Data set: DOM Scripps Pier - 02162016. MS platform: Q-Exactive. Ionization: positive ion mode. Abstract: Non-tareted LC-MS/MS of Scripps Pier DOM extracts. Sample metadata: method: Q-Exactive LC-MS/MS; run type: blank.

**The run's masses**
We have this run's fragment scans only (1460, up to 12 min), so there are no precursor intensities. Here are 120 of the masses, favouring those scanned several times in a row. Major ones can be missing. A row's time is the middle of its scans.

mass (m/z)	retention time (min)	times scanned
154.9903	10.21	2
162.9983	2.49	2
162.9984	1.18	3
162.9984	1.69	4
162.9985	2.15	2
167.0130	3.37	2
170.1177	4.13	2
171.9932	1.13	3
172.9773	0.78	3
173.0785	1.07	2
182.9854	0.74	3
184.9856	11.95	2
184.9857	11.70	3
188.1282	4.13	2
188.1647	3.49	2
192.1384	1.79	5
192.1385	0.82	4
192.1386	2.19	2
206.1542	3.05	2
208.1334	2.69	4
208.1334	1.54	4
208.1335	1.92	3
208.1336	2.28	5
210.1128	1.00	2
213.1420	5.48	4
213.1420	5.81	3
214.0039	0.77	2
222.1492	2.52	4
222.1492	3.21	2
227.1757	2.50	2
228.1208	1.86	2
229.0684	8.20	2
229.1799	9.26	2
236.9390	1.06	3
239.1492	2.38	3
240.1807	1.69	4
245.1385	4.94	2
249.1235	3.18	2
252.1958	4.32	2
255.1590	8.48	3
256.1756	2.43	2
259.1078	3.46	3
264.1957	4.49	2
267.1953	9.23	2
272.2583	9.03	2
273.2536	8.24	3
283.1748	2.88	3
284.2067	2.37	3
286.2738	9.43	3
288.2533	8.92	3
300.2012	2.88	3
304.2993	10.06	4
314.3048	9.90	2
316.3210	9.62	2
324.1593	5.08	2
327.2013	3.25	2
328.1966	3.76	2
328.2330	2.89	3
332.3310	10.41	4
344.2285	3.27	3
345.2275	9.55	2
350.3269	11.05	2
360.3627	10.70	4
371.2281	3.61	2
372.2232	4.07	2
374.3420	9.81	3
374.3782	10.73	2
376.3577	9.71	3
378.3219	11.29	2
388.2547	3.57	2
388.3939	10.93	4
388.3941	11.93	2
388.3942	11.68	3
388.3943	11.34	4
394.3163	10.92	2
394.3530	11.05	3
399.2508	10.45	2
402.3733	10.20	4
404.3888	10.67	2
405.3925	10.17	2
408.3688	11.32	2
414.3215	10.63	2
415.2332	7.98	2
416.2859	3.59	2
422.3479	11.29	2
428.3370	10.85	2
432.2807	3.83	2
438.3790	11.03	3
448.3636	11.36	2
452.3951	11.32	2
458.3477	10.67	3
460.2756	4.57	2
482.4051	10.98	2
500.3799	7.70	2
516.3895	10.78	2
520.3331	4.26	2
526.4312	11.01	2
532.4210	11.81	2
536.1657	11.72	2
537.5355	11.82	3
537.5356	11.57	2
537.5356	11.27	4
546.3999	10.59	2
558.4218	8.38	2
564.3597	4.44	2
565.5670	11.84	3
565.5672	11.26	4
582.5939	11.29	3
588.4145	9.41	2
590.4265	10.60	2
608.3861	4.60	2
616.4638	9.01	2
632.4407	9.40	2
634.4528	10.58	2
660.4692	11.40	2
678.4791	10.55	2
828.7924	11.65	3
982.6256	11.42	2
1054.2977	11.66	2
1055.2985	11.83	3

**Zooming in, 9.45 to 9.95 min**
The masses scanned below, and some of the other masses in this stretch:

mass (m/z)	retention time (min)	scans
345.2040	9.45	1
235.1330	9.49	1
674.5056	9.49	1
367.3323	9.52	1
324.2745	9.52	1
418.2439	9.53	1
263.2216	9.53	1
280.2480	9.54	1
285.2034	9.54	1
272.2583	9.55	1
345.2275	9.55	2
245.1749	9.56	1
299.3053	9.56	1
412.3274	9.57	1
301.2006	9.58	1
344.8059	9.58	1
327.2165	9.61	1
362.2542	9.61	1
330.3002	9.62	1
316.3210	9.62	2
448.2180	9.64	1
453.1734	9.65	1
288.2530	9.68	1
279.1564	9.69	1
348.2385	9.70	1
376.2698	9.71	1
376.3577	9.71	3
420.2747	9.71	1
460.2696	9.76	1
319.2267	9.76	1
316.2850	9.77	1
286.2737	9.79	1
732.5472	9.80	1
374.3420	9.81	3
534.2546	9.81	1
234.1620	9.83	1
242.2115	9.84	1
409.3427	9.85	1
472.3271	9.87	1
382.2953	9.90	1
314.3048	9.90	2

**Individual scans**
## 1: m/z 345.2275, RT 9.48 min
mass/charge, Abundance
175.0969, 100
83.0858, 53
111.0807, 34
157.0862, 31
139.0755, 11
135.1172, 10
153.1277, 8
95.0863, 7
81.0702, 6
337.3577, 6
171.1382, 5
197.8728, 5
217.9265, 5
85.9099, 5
Likely formula C18H32O6 ([M+H]+, ion C18H33O6+).
Structure candidates for C18H32O6 [M+H]+, most likely first: 10% O=C(O)CCCCCCCCCOC(=O)CCCCCCC(=O)O (in silico); 90% not listed
Peaks: 81.0702 C6H9+; 83.0858 C6H11+; 95.0863 C7H11+; 111.0807 C7H11O+; 135.1172 C10H15+; 139.0755 C8H11O2+; 153.1277 C10H17O+ (loss of C8H16O5); 157.0862 C8H13O3+ (loss of C10H20O3); 171.1382 C10H19O2+ (loss of C8H14O4); 175.0969 C8H15O4+ (loss of C10H18O2)

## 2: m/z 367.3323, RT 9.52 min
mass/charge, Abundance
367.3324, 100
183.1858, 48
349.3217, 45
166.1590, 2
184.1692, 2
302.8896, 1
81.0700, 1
Likely 1,13-diazacyclotetracosane-2,14-dione, O=C1CCCCCCCCCCNC(=O)CCCCCCCCCCN1 (C22H42N2O2, [M+H]+). Class: Lactams.
Structure candidates for C22H42N2O2 [M+H]+, most likely first: 77% 1,13-diazacyclotetracosane-2,14-dione, O=C1CCCCCCCCCCNC(=O)CCCCCCCCCCN1; 23% not listed
Peaks: 166.1590 C11H20N+; 183.1858 C11H23N2+ (loss of C11H20O2); 349.3217 C22H41N2O+ (loss of H2O); 367.3324 precursor

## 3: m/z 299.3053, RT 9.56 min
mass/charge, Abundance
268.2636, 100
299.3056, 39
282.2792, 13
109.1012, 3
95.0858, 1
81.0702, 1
Tentatively N-[3-(methylamino)propyl]tetradecanamide, CCCCCCCCCCCCCC(=O)NCCCNC or a related isomer (C18H38N2O, [M+H]+).
Peaks: 268.2636 C17H34NO+ (loss of CH5N); 282.2792 C18H36NO+ (loss of NH3); 299.3056 precursor

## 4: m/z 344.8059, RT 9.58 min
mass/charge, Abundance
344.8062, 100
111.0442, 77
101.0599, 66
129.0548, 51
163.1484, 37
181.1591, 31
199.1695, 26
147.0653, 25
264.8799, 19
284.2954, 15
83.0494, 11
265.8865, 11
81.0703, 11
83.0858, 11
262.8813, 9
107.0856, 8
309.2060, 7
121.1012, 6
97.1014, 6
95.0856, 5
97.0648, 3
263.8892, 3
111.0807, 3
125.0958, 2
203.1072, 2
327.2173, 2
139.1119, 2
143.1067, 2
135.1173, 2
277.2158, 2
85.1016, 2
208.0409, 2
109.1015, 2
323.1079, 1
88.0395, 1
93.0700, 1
Small ions: 129.0548 C6H9O3+, 121.1012 C9H13+, 111.0442 C6H7O2+, 107.0856 C8H11+, 101.0599 C5H9O2+, 97.1014 C7H13+, 95.0856 C7H11+, 83.0858 C6H11+, 83.0494 C5H7O+, 81.0703 C6H9+. No confident formula. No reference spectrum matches.

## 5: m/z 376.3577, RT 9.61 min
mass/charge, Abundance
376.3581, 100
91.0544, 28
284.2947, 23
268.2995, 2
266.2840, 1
Likely formula C25H46NO ([M]+, ion C25H46NO+). Class: Benzene and substituted derivatives.
Structure candidates for C25H46NO [M]+, most likely first: 46% benzyl-(2-hydroxyhexadecyl)-dimethylazanium, CCCCCCCCCCCCCCC(O)C[N+](C)(C)Cc1ccccc1; 54% not listed
Peaks: 91.0544 C7H7+; 268.2995 C18H38N+ (loss of C7H8O); 284.2947 C18H38NO+ (loss of C7H8); 376.3581 precursor

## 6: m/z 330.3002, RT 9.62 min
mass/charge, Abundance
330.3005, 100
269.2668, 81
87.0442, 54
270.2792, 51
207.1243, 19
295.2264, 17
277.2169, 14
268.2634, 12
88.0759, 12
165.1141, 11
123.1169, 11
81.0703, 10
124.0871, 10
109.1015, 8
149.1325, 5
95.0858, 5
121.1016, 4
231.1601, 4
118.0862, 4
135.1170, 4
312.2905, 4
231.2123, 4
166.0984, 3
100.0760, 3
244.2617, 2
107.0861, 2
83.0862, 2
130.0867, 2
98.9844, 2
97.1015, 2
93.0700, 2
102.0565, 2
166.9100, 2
Best ion formula, uncertain: C19H40NO3+.
Structure candidates for C19H40NO3 [M]+, most likely first: 10% CCCCCCCCCCCC[N+](C)(CCO)CCOC(C)=O (in silico); 90% not listed
Peaks: 81.0703 C6H9+; 87.0442 C4H7O2+; 88.0759 C4H10NO+; 95.0858 C7H11+; 109.1015 C8H13+; 118.0862 C5H12NO2+; 121.1016 C9H13+; 123.1169 C9H15+; 135.1170 C10H15+; 149.1325 C11H17+; 268.2634 C17H34NO+ (loss of C2H6O2); 270.2792 C17H36NO+ (loss of C2H4O2); 312.2905 C19H38NO2+ (loss of H2O); 330.3005 precursor

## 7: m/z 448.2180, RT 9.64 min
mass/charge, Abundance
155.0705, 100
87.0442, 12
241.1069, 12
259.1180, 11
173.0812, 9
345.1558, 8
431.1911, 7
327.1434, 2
Tentatively CC1CC(=O)OC(C)CC(=O)OC(C)CC(=O)OC(C)CC(=O)OC(C)CC(=O)O1 (C20H30O10, [M+NH4]+).
Structure candidates for C20H30O10 [M+NH4]+, most likely first: 66% CC1CC(=O)OC(C)CC(=O)OC(C)CC(=O)OC(C)CC(=O)OC(C)CC(=O)O1; 3% CCC1OC(=O)C(CC)OC(=O)C(CC)OC(=O)C(CC)OC(=O)C(CC)OC1=O; 31% not listed
Peaks: 87.0442 C4H7O2+; 155.0705 C8H11O3+; 173.0812 C8H13O4+; 241.1069 C12H17O5+; 259.1180 C12H19O6+ (loss of C8H15NO4); 345.1558 C16H25O8+ (loss of C4H9NO2); 431.1911 C20H31O10+ (loss of NH3)

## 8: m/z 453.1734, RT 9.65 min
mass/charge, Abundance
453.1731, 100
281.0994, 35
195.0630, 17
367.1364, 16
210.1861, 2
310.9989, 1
Elutes with scan 7, and the two masses fit one molecule, C20H30O10, as [M+NH4]+ there and [M+Na]+ here. Tentatively CC1CC(=O)OC(C)CC(=O)OC(C)CC(=O)OC(C)CC(=O)OC(C)CC(=O)O1 (C20H30O10, [M+Na]+). Class: Carboxylic acids and derivatives.
Structure candidates for C20H30O10 [M+Na]+, most likely first: 51% CC1CC(=O)OC(C)CC(=O)OC(C)CC(=O)OC(C)CC(=O)OC(C)CC(=O)O1; 4% CCC1OC(=O)C(CC)OC(=O)C(CC)OC(=O)C(CC)OC(=O)C(CC)OC1=O; 45% not listed
Peaks: 195.0630 C8H12NaO4+; 281.0994 C12H18NaO6+ (loss of C8H12O4); 367.1364 C16H24NaO8+ (loss of C4H6O2); 453.1731 precursor

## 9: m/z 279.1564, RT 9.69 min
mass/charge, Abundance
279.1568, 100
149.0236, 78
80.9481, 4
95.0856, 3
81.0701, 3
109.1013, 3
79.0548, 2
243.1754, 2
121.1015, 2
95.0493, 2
Best ion formula, uncertain: C14H24NaO4+. This ion alone may not settle the call.

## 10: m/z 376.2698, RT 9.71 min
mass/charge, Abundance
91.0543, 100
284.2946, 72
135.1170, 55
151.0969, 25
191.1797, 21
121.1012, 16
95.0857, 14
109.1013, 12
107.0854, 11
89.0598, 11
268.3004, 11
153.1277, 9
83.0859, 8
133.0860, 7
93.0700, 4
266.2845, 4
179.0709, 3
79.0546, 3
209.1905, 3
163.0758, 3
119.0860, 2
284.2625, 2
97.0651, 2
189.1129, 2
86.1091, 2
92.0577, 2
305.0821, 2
Best ion formula, uncertain: C19H38NO6+.
Peaks: 83.0859 C6H11+; 89.0598 C4H9O2+; 91.0543 C7H7+; 95.0857 C7H11+; 107.0854 C8H11+; 109.1013 C8H13+; 121.1012 C9H13+; 133.0860 C6H13O3+; 135.1170 C10H15+; 151.0969 C6H15O4+; 153.1277 C10H17O+; 191.1797 C14H23+

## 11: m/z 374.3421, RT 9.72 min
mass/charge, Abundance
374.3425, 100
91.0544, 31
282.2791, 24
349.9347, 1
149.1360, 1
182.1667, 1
Likely formula C25H43NO ([M+H]+, ion C25H44NO+).
Structure candidates, most likely first: 40% n-benzyloctadecanamide, CCCCCCCCCCCCCCCCCC(=O)NCc1ccccc1 as [M+H]+; 11% 4-benzyl-4-tetradecylmorpholin-4-ium, CCCCCCCCCCCCCC[N+]1(Cc2ccccc2)CCOCC1 as [M]+; 10% benzyl-hexadecanoyl-dimethylazanium, CCCCCCCCCCCCCCCC(=O)[N+](C)(C)Cc1ccccc1 as [M]+; 39% not listed
Peaks: 91.0544 C7H7+; 282.2791 C18H36NO+ (loss of C7H8); 374.3425 precursor

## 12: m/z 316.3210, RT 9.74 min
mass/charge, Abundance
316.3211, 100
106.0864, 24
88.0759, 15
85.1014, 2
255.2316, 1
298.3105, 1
The ion is C19H42NO2+.
Peaks: 85.1014 C6H13+; 298.3105 C19H40NO+ (loss of H2O); 316.3211 precursor

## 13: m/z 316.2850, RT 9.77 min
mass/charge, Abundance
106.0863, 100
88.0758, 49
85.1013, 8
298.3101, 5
Likely formula C18H37NO3 ([M+H]+, ion C18H38NO3+). Class: Fatty Acyls.
Structure candidates for C18H37NO3 [M+H]+, most likely first: 45% N,N-bis(2-hydroxyethyl)tetradecanamide, CCCCCCCCCCCCCC(=O)N(CCO)CCO; 55% not listed
Peaks: 85.1013 C6H13+; 88.0758 C4H10NO+; 106.0863 C4H12NO2+

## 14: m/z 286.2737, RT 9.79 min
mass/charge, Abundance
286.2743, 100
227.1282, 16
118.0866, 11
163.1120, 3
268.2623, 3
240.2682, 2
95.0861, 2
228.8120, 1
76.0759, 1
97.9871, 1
The ion is C17H36NO2+.

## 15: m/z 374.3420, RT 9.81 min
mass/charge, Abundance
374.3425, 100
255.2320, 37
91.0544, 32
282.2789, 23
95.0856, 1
The ion is C25H44NO+.
Structure candidates, most likely first: 17% benzyl-hexadecanoyl-dimethylazanium, CCCCCCCCCCCCCCCC(=O)[N+](C)(C)Cc1ccccc1 as [M]+; 5% n-benzyloctadecanamide, CCCCCCCCCCCCCCCCCC(=O)NCc1ccccc1 as [M+H]+; 3% CC(=O)CCCCCCCCCCCCCC[N+](C)(C)Cc1ccccc1 as [M]+ (in silico); 75% not listed
Peaks: 91.0544 C7H7+; 282.2789 C18H36NO+ (loss of C7H8); 374.3425 precursor

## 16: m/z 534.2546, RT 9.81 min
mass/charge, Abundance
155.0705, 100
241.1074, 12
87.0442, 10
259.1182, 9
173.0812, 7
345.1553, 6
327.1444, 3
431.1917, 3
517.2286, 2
Tentatively CC1CC(=O)OC(C)CC(=O)OC(C)CC(=O)OC(C)CC(=O)OC(C)CC(=O)OC(C)CC(=O)O1 (C24H36O12, [M+NH4]+).
Structure candidates for C24H36O12 [M+NH4]+, most likely first: 61% CC1CC(=O)OC(C)CC(=O)OC(C)CC(=O)OC(C)CC(=O)OC(C)CC(=O)OC(C)CC(=O)O1; 9% CCC1OC(=O)C(CC)OC(=O)C(CC)OC(=O)C(CC)OC(=O)C(CC)OC(=O)C(CC)OC1=O; 30% not listed
Peaks: 87.0442 C4H7O2+; 155.0705 C8H11O3+; 173.0812 C8H13O4+; 241.1074 C12H17O5+; 259.1182 C12H19O6+; 345.1553 C16H25O8+ (loss of C8H15NO4)

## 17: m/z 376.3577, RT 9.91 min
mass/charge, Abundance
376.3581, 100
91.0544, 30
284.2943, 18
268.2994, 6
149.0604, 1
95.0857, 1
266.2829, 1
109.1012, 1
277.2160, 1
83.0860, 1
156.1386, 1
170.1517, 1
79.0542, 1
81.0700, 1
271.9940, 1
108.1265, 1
Likely formula C25H46NO ([M]+, ion C25H46NO+). Class: Benzene and substituted derivatives.
Structure candidates for C25H46NO [M]+, most likely first: 46% benzyl-(2-hydroxyhexadecyl)-dimethylazanium, CCCCCCCCCCCCCCC(O)C[N+](C)(C)Cc1ccccc1; 54% not listed
Peaks: 91.0544 C7H7+; 268.2994 C18H38N+ (loss of C7H8O); 284.2943 C18H38NO+ (loss of C7H8); 376.3581 precursor

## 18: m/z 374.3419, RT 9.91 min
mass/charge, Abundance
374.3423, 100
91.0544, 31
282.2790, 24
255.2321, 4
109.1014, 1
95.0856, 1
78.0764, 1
The ion is C25H44NO+.
Structure candidates, most likely first: 17% benzyl-hexadecanoyl-dimethylazanium, CCCCCCCCCCCCCCCC(=O)[N+](C)(C)Cc1ccccc1 as [M]+; 5% n-benzyloctadecanamide, CCCCCCCCCCCCCCCCCC(=O)NCc1ccccc1 as [M+H]+; 3% CC(=O)CCCCCCCCCCCCCC[N+](C)(C)Cc1ccccc1 as [M]+ (in silico); 75% not listed
Peaks: 91.0544 C7H7+; 282.2790 C18H36NO+ (loss of C7H8); 374.3423 precursor

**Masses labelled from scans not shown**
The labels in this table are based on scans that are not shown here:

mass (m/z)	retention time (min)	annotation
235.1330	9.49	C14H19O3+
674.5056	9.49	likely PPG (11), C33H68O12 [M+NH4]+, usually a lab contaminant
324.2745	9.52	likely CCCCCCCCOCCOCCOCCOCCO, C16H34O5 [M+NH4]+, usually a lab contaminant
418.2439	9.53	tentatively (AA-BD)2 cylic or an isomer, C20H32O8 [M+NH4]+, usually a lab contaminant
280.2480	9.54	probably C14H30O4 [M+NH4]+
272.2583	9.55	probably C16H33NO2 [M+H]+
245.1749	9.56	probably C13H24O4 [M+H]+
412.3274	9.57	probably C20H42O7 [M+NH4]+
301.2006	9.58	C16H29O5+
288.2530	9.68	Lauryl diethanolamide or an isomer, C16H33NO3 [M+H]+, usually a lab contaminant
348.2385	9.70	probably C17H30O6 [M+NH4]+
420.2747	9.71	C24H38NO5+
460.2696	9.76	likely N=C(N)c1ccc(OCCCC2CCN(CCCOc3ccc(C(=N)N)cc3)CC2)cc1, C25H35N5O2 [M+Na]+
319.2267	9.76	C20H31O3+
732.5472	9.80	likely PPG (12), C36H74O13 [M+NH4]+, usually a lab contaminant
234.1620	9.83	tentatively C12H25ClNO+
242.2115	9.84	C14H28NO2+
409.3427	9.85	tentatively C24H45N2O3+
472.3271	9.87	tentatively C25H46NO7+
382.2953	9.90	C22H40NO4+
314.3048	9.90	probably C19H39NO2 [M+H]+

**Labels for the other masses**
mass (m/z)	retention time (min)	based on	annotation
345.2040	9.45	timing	probably [M+K]+ of the molecule that gives 324.2745 (likely CCCCCCCCOCCOCCOCCOCCO), usually a lab contaminant
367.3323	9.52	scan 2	likely 1,13-diazacyclotetracosane-2,14-dione, C22H42N2O2 [M+H]+, usually a lab contaminant
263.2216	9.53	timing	probably [M+H]+ of the molecule that gives 280.2480 (C14H30O4)
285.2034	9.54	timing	probably [M+Na]+ of the molecule that gives 280.2480 (C14H30O4)
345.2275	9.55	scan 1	probably C18H32O6 [M+H]+
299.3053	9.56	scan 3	tentatively N-[3-(methylamino)propyl]tetradecanamide or an isomer, C18H38N2O [M+H]+, usually a lab contaminant
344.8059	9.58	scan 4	unlabelled
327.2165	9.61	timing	probably [M+H-H2O]+ of the molecule that gives 345.2275 (C18H32O6)
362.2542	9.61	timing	probably [M+NH4]+ of the molecule that gives 345.2275 (C18H32O6)
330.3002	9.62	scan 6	tentatively C19H40NO3+
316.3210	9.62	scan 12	C19H42NO2+
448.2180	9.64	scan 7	tentatively CC1CC(=O)OC(C)CC(=O)OC(C)CC(=O)OC(C)CC(=O)OC(C)CC(=O)O1, C20H30O10 [M+NH4]+, usually a lab contaminant
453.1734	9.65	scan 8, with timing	probably [M+Na]+ of the molecule that gives 448.2180 (C20H30O10), usually a lab contaminant
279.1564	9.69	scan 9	tentatively C14H24NaO4+
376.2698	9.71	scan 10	tentatively C19H38NO6+
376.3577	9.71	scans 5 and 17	probably C25H46NO [M]+
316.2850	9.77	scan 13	probably C18H37NO3 [M+H]+
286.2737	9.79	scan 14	probably C17H36NO2+
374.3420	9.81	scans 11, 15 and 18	probably C25H43NO [M+H]+
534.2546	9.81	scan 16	tentatively CC1CC(=O)OC(C)CC(=O)OC(C)CC(=O)OC(C)CC(=O)OC(C)CC(=O)OC(C)CC(=O)O1, C24H36O12 [M+NH4]+, usually a lab contaminant

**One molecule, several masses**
- At 9.52 min, 2 masses probably come from one molecule, likely CCCCCCCCOCCOCCOCCOCCO (C16H34O5), usually a lab contaminant: 324.2745 [M+NH4]+ and 345.2040 [M+K]+.
- At 9.54 min, 3 masses probably come from one molecule, C14H30O4: 280.2480 [M+NH4]+, 263.2216 [M+H]+ and 285.2034 [M+Na]+.
- At 9.55 min, 3 masses probably come from one molecule, C18H32O6: 345.2275 [M+H]+, 362.2542 [M+NH4]+ and 327.2165 [M+H-H2O]+.
- At 9.64 min, 2 masses probably come from one molecule, tentatively CC1CC(=O)OC(C)CC(=O)OC(C)CC(=O)OC(C)CC(=O)OC(C)CC(=O)O1 (C20H30O10), usually a lab contaminant: 448.2180 [M+NH4]+ and 453.1734 [M+Na]+.